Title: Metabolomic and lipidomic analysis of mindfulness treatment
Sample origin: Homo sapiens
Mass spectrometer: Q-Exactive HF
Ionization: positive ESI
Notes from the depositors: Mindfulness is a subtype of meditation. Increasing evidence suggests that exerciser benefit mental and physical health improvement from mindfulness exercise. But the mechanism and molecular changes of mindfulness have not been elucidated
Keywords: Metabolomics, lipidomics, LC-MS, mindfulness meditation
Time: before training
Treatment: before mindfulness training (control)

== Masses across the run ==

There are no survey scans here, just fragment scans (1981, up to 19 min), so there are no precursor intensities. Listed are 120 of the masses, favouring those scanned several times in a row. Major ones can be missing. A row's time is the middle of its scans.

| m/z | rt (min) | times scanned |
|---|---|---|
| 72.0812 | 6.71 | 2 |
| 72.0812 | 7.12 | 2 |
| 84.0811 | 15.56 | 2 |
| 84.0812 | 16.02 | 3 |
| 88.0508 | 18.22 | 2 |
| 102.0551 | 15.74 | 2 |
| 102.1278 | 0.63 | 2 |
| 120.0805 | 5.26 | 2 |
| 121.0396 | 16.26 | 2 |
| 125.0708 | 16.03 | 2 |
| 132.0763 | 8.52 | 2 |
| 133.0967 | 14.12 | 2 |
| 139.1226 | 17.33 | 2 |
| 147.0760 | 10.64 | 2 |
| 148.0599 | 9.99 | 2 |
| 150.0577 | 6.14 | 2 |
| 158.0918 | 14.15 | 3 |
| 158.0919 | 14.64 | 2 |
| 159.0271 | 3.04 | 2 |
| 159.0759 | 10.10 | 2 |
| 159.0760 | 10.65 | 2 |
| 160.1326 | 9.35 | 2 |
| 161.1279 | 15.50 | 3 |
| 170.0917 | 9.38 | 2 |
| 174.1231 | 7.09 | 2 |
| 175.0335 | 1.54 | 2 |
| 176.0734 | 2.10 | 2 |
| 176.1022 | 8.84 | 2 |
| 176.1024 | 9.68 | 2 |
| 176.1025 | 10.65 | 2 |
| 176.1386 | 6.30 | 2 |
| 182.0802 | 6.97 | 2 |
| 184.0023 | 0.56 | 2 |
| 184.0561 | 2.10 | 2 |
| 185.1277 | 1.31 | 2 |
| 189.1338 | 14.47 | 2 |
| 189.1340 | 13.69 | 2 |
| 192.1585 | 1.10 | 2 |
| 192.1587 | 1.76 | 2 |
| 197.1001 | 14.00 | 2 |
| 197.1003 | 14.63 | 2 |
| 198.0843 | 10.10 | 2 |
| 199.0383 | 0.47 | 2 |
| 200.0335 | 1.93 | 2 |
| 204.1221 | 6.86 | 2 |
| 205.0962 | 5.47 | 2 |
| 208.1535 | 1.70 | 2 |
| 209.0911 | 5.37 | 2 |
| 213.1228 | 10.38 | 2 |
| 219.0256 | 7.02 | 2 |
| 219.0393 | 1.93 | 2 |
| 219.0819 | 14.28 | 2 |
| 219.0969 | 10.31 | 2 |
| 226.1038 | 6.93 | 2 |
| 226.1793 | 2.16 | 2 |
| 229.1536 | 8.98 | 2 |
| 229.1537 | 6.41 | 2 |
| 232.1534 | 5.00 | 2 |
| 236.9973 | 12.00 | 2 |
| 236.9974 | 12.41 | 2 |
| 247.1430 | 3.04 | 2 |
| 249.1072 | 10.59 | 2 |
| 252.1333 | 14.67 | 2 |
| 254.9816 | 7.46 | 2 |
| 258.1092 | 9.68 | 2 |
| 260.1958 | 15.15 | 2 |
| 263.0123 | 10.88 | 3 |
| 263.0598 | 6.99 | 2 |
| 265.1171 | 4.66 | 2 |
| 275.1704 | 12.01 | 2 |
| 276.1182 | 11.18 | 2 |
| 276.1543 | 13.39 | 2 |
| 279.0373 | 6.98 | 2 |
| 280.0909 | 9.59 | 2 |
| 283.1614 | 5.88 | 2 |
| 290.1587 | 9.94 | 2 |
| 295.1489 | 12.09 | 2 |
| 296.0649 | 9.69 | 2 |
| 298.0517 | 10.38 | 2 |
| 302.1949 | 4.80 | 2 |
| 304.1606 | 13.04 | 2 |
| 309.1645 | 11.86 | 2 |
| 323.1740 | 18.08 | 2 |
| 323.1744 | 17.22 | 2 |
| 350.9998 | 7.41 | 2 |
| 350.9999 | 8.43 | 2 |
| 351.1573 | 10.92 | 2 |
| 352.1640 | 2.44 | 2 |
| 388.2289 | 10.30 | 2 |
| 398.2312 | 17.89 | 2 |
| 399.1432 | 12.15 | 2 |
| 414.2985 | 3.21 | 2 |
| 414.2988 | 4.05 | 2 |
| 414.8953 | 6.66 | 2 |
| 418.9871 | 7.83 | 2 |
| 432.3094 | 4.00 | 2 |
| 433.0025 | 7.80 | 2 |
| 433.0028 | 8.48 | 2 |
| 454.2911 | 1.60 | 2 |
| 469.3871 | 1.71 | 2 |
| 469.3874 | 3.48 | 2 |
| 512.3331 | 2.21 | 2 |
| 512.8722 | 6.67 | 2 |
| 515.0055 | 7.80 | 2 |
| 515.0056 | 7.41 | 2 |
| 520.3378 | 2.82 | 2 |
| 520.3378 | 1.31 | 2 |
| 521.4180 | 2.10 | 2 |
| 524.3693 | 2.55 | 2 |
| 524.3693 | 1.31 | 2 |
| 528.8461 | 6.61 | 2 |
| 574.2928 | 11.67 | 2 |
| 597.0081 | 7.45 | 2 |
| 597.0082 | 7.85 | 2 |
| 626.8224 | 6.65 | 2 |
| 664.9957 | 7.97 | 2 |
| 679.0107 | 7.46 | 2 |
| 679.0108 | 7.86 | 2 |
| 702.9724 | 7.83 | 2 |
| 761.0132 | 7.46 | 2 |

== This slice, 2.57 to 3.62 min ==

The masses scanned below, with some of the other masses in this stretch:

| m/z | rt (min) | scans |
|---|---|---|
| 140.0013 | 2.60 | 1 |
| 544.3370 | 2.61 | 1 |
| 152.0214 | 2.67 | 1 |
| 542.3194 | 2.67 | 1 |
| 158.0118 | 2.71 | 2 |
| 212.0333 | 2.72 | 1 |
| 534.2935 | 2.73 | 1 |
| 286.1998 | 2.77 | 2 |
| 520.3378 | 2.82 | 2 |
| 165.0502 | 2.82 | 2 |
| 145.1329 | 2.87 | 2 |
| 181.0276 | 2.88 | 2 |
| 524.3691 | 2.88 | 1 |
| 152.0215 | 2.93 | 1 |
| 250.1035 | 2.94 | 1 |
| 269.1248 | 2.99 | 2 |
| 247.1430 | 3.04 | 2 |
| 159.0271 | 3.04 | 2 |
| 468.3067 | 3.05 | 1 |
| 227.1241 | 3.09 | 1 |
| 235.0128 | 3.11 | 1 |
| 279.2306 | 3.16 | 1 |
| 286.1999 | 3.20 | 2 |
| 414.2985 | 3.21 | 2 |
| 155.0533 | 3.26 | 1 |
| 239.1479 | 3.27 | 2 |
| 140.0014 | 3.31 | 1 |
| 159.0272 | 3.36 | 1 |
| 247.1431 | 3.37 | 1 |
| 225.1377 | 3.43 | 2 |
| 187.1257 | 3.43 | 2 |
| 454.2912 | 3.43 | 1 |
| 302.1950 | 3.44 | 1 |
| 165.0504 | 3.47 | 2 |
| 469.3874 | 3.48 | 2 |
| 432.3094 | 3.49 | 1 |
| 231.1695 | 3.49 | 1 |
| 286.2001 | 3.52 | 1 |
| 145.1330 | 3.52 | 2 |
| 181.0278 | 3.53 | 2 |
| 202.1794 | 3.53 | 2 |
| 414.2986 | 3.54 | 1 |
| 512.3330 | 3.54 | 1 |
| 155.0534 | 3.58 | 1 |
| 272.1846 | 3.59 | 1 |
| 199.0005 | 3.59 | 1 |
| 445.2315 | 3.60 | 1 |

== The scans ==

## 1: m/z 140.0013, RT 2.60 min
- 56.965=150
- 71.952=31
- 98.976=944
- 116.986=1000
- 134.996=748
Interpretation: Reads as inorganic or metal-containing ion.

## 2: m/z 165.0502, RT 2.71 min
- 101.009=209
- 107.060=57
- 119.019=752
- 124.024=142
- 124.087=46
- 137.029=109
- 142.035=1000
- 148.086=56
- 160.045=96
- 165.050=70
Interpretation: Reads as magnesium adduct ion (MgC6H9N2O2+).

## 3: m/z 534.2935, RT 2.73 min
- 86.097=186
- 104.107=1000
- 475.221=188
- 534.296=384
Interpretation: Likely the lipid LPC 16:0 (C24H50NO7P, [M+K]+).
Fragment ions: 534.296 precursor; 475.221 C21H41KO7P+ (loss of C3H9N); 104.107 C5H14NO+; 86.097 C5H12N+

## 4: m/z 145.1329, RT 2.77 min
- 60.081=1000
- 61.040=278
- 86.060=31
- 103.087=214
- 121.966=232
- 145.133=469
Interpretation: Tentatively 1,3-Dipropan-2-ylurea, CC(C)NC(=O)NC(C)C or a related isomer (C7H16N2O, [M+H]+). Class: Organic carbonic acids and derivatives.
Fragment ions: 145.133 precursor; 103.087 C4H11N2O+ (loss of C3H6); 60.081 C3H10N+ (loss of C4H7NO)
Chance of each structure for C7H16N2O [M+H]+: 1,3-Dipropan-2-ylurea, CC(C)NC(=O)NC(C)C 0.40; other 0.60

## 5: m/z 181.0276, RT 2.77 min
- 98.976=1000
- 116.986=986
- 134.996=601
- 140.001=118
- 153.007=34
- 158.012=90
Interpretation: Reads as inorganic or metal-containing ion.

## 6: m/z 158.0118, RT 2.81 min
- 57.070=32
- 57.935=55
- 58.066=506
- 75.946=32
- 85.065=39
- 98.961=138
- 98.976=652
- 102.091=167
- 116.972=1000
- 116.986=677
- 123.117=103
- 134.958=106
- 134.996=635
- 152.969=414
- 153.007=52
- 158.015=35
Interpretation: Reads as inorganic or metal-containing ion.

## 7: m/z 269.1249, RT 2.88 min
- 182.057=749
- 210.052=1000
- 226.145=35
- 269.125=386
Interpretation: [M+Na]+ of C14H18N2O2, probably Hypaphorine, C[N+](C)(C)C(Cc1c[nH]c2ccccc12)C(=O)O. This scan alone may not settle the call.
Fragment ions: 269.125 precursor; 210.052 C11H9NNaO2+ (loss of C3H9N); 182.057 C10H9NNaO+ (loss of C4H9NO)
Chance of each structure: Hypaphorine, C[N+](C)(C)C(Cc1c[nH]c2ccccc12)C(=O)O as [M+Na]+ 0.74; 3-(1H-indol-3-yl)-2-(propylamino)propanoic acid, CCCNC(Cc1c[nH]c2ccccc12)C(=O)O as [M+Na]+ 0.05; other 0.21

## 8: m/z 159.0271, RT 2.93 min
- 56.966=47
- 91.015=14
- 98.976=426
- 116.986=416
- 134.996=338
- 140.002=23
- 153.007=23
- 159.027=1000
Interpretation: Reads as inorganic or metal-containing ion.

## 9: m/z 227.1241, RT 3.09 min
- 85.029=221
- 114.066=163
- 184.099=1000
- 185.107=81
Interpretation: Small ions: 114.066 C4H8N3O+.

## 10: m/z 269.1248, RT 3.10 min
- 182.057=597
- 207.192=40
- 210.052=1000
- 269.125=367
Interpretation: Likely formula C14H18N2O2 ([M+Na]+, ion C14H18N2NaO2+). This scan alone may not settle the call.
Fragment ions: 269.125 precursor; 210.052 C11H9NNaO2+ (loss of C3H9N); 182.057 C10H9NNaO+ (loss of C4H9NO)
Chance of each structure for C14H18N2O2 [M+Na]+: Quinterenol, CC(C)NCC(O)c1ccc(O)c2ncccc12 0.23; other 0.77

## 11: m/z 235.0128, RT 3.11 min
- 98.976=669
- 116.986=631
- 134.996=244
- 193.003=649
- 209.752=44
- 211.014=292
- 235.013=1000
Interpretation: Mass differences fit C2H2O to 193.003. Tentative formulas, best first: C4H13O7P2+, score 0.12.

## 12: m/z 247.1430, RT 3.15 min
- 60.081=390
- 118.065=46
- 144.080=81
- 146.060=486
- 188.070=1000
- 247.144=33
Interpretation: This mass peaks at the same time as that of scan 7, and the two masses fit one molecule, C14H18N2O2, as [M+Na]+ there and [M+H]+ here. Neutral formula C14H18N2O2 ([M+H]+); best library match Hypaphorine, SMILES C[N+](C)(C)C(Cc1c[nH]c2ccccc12)C(=O)[O-].
Fragment ions: 247.144 precursor; 188.070 C11H10NO2+ (loss of C3H9N); 146.060 C9H8NO+; 144.080 C10H10N+; 118.065 C8H8N+; 60.081 C3H10N+ protonated trimethylamine

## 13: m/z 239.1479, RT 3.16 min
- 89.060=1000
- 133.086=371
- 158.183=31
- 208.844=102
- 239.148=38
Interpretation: Tentatively pentaethylene glycol, OCCOCCOCCOCCOCCO (C10H22O6, [M+H]+).
Fragment ions: 239.148 precursor; 133.086 C6H13O3+; 89.060 C4H9O2+
Chance of each structure for C10H22O6 [M+H]+: pentaethylene glycol, OCCOCCOCCOCCOCCO 0.65; other 0.35

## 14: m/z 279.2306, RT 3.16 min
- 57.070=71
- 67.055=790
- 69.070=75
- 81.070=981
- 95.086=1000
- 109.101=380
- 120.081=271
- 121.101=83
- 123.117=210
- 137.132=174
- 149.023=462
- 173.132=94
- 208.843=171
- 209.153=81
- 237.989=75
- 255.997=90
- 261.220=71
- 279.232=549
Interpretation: Tentative formulas, best first: C18H31O2+, score 0.90. Under C18H31O2+: assigned ions: 209.153 C13H21O2+, 137.132 C10H17+, 123.117 C9H15+, 121.101 C9H13+, 109.101 C8H13+, 95.086 C7H11+, 81.070 C6H9+, 69.070 C5H9+, 67.055 C5H7+, 57.070 C4H9+.

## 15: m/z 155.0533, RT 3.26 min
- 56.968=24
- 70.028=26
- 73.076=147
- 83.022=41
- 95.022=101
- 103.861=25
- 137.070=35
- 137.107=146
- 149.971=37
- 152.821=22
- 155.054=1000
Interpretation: Not annotated.

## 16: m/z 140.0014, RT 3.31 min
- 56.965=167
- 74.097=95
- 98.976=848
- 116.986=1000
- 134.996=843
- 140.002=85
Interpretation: Reads as inorganic or metal-containing ion.

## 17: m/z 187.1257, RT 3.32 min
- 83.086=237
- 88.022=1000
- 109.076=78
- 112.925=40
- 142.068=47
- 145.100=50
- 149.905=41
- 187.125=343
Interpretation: Tentatively 3-cyclohexyl-1,1-dimethylthiourea, CN(C)C(=S)NC1CCCCC1 or a related isomer (C9H18N2S, [M+H]+).
Fragment ions: 187.125 precursor; 142.068 C7H12NS+ (loss of C2H7N); 109.076 C6H9N2+; 88.022 C3H6NS+ (loss of C6H13N); 83.086 C6H11+
Chance of each structure for C9H18N2S [M+H]+: 3-cyclohexyl-1,1-dimethylthiourea, CN(C)C(=S)NC1CCCCC1 0.43; other 0.57

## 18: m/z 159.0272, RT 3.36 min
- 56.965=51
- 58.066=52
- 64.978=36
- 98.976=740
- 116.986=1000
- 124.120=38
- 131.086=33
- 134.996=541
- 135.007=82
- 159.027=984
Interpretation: Reads as inorganic or metal-containing ion.

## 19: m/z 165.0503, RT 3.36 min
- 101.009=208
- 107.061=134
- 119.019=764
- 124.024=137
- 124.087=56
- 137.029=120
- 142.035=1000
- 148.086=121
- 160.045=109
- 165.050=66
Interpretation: Reads as magnesium adduct ion (MgC6H9N2O2+).

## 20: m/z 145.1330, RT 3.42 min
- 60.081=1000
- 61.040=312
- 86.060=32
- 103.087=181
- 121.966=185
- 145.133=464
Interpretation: Tentatively 1,3-Dipropan-2-ylurea, CC(C)NC(=O)NC(C)C or a related isomer (C7H16N2O, [M+H]+). Class: Organic carbonic acids and derivatives.
Fragment ions: 145.133 precursor; 103.087 C4H11N2O+ (loss of C3H6); 60.081 C3H10N+ (loss of C4H7NO)
Chance of each structure for C7H16N2O [M+H]+: 1,3-Dipropan-2-ylurea, CC(C)NC(=O)NC(C)C 0.40; other 0.60

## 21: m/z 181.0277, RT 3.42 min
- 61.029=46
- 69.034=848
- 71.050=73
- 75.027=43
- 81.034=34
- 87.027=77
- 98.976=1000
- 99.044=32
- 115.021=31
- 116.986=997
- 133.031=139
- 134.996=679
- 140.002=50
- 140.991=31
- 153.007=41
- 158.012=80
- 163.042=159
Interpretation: Reads as calcium adduct ion (CaC6H9N2O2+). This scan alone may not settle the call.

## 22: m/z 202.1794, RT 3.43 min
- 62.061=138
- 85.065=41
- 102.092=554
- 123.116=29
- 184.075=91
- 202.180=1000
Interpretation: Tentatively 4-Hydroxy-1-(2-hydroxyethyl)-2,2,6,6-tetramethylpiperidine, CC1(C)CC(O)CC(C)(C)N1CCO or a related isomer (C11H23NO2, [M+H]+).
Fragment ions: 202.180 precursor; 123.116 C9H15+; 102.092 C5H12NO+; 85.065 C5H9O+; 62.061 C2H8NO+
Chance of each structure for C11H23NO2 [M+H]+: 4-Hydroxy-1-(2-hydroxyethyl)-2,2,6,6-tetramethylpiperidine, CC1(C)CC(O)CC(C)(C)N1CCO 0.39; 1-(2-hydroxyethyl)-2,2,5,6-tetramethylpiperidin-4-ol, CC1C(O)CC(C)(C)N(CCO)C1C 0.04; 1-(2-hydroxyethyl)-2,2,5,5-tetramethylpiperidin-4-ol, CC1(C)CN(CCO)C(C)(C)CC1O 0.04; other 0.53

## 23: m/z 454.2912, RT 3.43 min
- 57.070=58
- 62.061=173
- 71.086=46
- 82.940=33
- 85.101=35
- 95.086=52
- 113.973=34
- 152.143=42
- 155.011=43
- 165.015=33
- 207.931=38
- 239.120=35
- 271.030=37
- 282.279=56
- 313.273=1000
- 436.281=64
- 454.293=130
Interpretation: Level 3: LPE 16:0 | C21H44NO7P | [M+H]+.
Fragment ions: 454.293 precursor; 436.281 C21H43NO6P+ (loss of H2O); 313.273 C19H37O3+; 282.279 C18H36NO+; 152.143 C10H18N+; 95.086 C7H11+; 71.086 C5H11+; 62.061 C2H8NO+; 57.070 C4H9+

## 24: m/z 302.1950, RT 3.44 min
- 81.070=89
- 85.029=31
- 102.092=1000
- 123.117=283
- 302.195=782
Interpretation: Likely formula C15H27NO5 ([M+H]+, ion C15H28NO5+).
Fragment ions: 302.195 precursor; 123.117 C9H15+; 102.092 C5H12NO+; 81.070 C6H9+
Chance of each structure for C15H27NO5 [M+H]+: CC1(C)CC(OC(=O)CCC(=O)O)CC(C)(C)N1CCO 0.59; CC1(C)CC(O)CC(C)(C)N1CCOC(=O)CCC(=O)O 0.05; CCON1C(C)(C)CC(OC(=O)CCC(=O)O)CC1(C)C 0.04; CC(O)N1C(C)(C)CC(OC(=O)CCC(=O)O)CC1(C)C 0.03; other 0.29

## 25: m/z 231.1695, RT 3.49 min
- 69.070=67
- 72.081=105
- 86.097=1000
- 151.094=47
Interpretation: Tentatively H-Ile-Val-OH, CCC(C)C(N)C(=O)NC(C(=O)O)C(C)C or a related isomer (C11H22N2O3, [M+H]+). Class: Carboxylic acids and derivatives.
Fragment ions: 86.097 C5H12N+; 72.081 C4H10N+; 69.070 C5H9+

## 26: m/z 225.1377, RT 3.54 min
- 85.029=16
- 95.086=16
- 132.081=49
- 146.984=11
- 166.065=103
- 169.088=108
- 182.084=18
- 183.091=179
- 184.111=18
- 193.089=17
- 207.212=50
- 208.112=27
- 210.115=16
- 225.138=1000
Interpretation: Likely formula C15H16N2 ([M+H]+, ion C15H17N2+).
Fragment ions: 225.138 precursor; 208.112 C15H14N+ (loss of NH3); 184.111 C13H14N+ (loss of C2H3N); 183.091 C12H11N2+ (loss of C3H6); 182.084 C12H10N2+•; 166.065 C12H8N+ (loss of C3H9N); 132.081 C9H10N+ (loss of C6H7N); 95.086 C7H11+

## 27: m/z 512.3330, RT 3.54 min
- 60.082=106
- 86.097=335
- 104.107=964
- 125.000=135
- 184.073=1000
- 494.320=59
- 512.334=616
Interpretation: Tentatively the lipid LPC 16:0;O (C24H50NO8P, [M+H]+).
Fragment ions: 512.334 precursor; 184.073 C5H15NO4P+; 125.000 C2H6O4P+; 104.107 C5H14NO+; 86.097 C5H12N+; 60.082 C3H10N+

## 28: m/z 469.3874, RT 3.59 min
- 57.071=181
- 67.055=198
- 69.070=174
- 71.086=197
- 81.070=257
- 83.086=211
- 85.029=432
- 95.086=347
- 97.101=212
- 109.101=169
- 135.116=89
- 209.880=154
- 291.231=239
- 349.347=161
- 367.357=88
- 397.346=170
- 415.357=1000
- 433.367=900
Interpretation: Mass differences fit 2 H2O to 433.367, 3 H2O to 415.357. Tentative formulas, best first: C28H53O5+, score 0.85. Top candidate: [M+H]+ of C28H52O5. Under C28H53O5+: fragments: 433.367 C28H49O3+, 415.357 C28H47O2+, 397.346 C28H45O+, 367.357 C24H47O2+, 349.347 C24H45O+, 135.116 C10H15+, 109.101 C8H13+, 97.101 C7H13+, 95.086 C7H11+, 85.029 C4H5O2+, 83.086 C6H11+, 81.070 C6H9+, 71.086 C5H11+, 69.070 C5H9+, 67.055 C5H7+, 57.071 C4H9+.

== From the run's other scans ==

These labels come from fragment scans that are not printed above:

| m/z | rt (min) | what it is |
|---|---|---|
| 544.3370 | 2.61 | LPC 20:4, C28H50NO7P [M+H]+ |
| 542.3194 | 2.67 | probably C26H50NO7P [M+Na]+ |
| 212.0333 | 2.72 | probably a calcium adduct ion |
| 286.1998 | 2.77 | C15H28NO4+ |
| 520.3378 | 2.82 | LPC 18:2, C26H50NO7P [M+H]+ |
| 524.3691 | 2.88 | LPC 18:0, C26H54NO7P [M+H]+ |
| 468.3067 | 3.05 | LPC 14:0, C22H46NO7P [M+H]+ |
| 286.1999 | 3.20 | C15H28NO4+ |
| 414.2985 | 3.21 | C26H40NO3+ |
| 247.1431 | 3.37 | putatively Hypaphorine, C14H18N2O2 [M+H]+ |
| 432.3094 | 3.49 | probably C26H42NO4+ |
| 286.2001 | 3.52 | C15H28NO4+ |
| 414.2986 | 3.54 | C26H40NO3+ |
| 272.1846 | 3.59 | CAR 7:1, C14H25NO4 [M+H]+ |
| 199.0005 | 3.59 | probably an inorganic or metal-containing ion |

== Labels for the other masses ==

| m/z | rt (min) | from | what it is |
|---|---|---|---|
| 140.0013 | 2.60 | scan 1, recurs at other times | probably an inorganic or metal-containing ion (perhaps background, or a peak's tail) |
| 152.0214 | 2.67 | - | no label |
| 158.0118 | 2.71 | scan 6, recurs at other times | probably an inorganic or metal-containing ion (perhaps background, or a peak's tail) |
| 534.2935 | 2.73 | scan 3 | likely LPC 16:0, C24H50NO7P [M+K]+ |
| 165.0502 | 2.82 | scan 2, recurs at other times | probably a magnesium adduct ion (perhaps background, or a peak's tail) |
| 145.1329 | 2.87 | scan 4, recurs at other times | tentatively 1,3-Dipropan-2-ylurea or an isomer, C7H16N2O [M+H]+, usually a lab contaminant (perhaps background, or a peak's tail) |
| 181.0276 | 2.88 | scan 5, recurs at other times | probably an inorganic or metal-containing ion (perhaps background, or a peak's tail) |
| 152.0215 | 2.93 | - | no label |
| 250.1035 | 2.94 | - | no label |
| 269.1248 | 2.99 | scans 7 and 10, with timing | probably [M+Na]+ of the molecule that gives 247.1430 (putatively Hypaphorine) |
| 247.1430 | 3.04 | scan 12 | putatively Hypaphorine, C14H18N2O2 [M+H]+ |
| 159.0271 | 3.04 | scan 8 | probably an inorganic or metal-containing ion |
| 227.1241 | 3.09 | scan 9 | no label |
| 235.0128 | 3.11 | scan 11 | no label |
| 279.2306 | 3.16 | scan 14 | no label |
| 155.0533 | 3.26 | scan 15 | no label |
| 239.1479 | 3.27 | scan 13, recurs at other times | tentatively pentaethylene glycol, C10H22O6 [M+H]+, usually a lab contaminant (perhaps background, or a peak's tail) |
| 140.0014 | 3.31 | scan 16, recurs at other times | probably an inorganic or metal-containing ion (perhaps background, or a peak's tail) |
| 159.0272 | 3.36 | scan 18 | probably an inorganic or metal-containing ion |
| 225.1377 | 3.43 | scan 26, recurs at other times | probably C15H16N2 [M+H]+ (perhaps background, or a peak's tail) |
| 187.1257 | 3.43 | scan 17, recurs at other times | tentatively 3-cyclohexyl-1,1-dimethylthiourea or an isomer, C9H18N2S [M+H]+ (perhaps background, or a peak's tail) |
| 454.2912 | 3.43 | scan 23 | LPE 16:0, C21H44NO7P [M+H]+ |
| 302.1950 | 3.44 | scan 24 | probably C15H27NO5 [M+H]+ |
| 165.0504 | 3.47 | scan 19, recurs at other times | probably a magnesium adduct ion (perhaps background, or a peak's tail) |
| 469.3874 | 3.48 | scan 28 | no label |
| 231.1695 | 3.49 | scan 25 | tentatively H-Ile-Val-OH or an isomer, C11H22N2O3 [M+H]+ |
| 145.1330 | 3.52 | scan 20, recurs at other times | tentatively 1,3-Dipropan-2-ylurea or an isomer, C7H16N2O [M+H]+, usually a lab contaminant (perhaps background, or a peak's tail) |
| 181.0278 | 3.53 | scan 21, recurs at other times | probably a calcium adduct ion (perhaps background, or a peak's tail) |
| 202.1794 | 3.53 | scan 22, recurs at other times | tentatively 4-Hydroxy-1-(2-hydroxyethyl)-2,2,6,6-tetramethylpiperidine or an isomer, C11H23NO2 [M+H]+, usually a lab contaminant (perhaps background, or a peak's tail) |
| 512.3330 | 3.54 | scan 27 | tentatively LPC 16:0;O, C24H50NO8P [M+H]+ |
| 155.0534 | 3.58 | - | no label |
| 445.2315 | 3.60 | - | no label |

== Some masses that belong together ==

- At 3.04 min, 2 masses probably come from one molecule, putatively Hypaphorine (C14H18N2O2): 247.1430 [M+H]+ and 269.1248 [M+Na]+.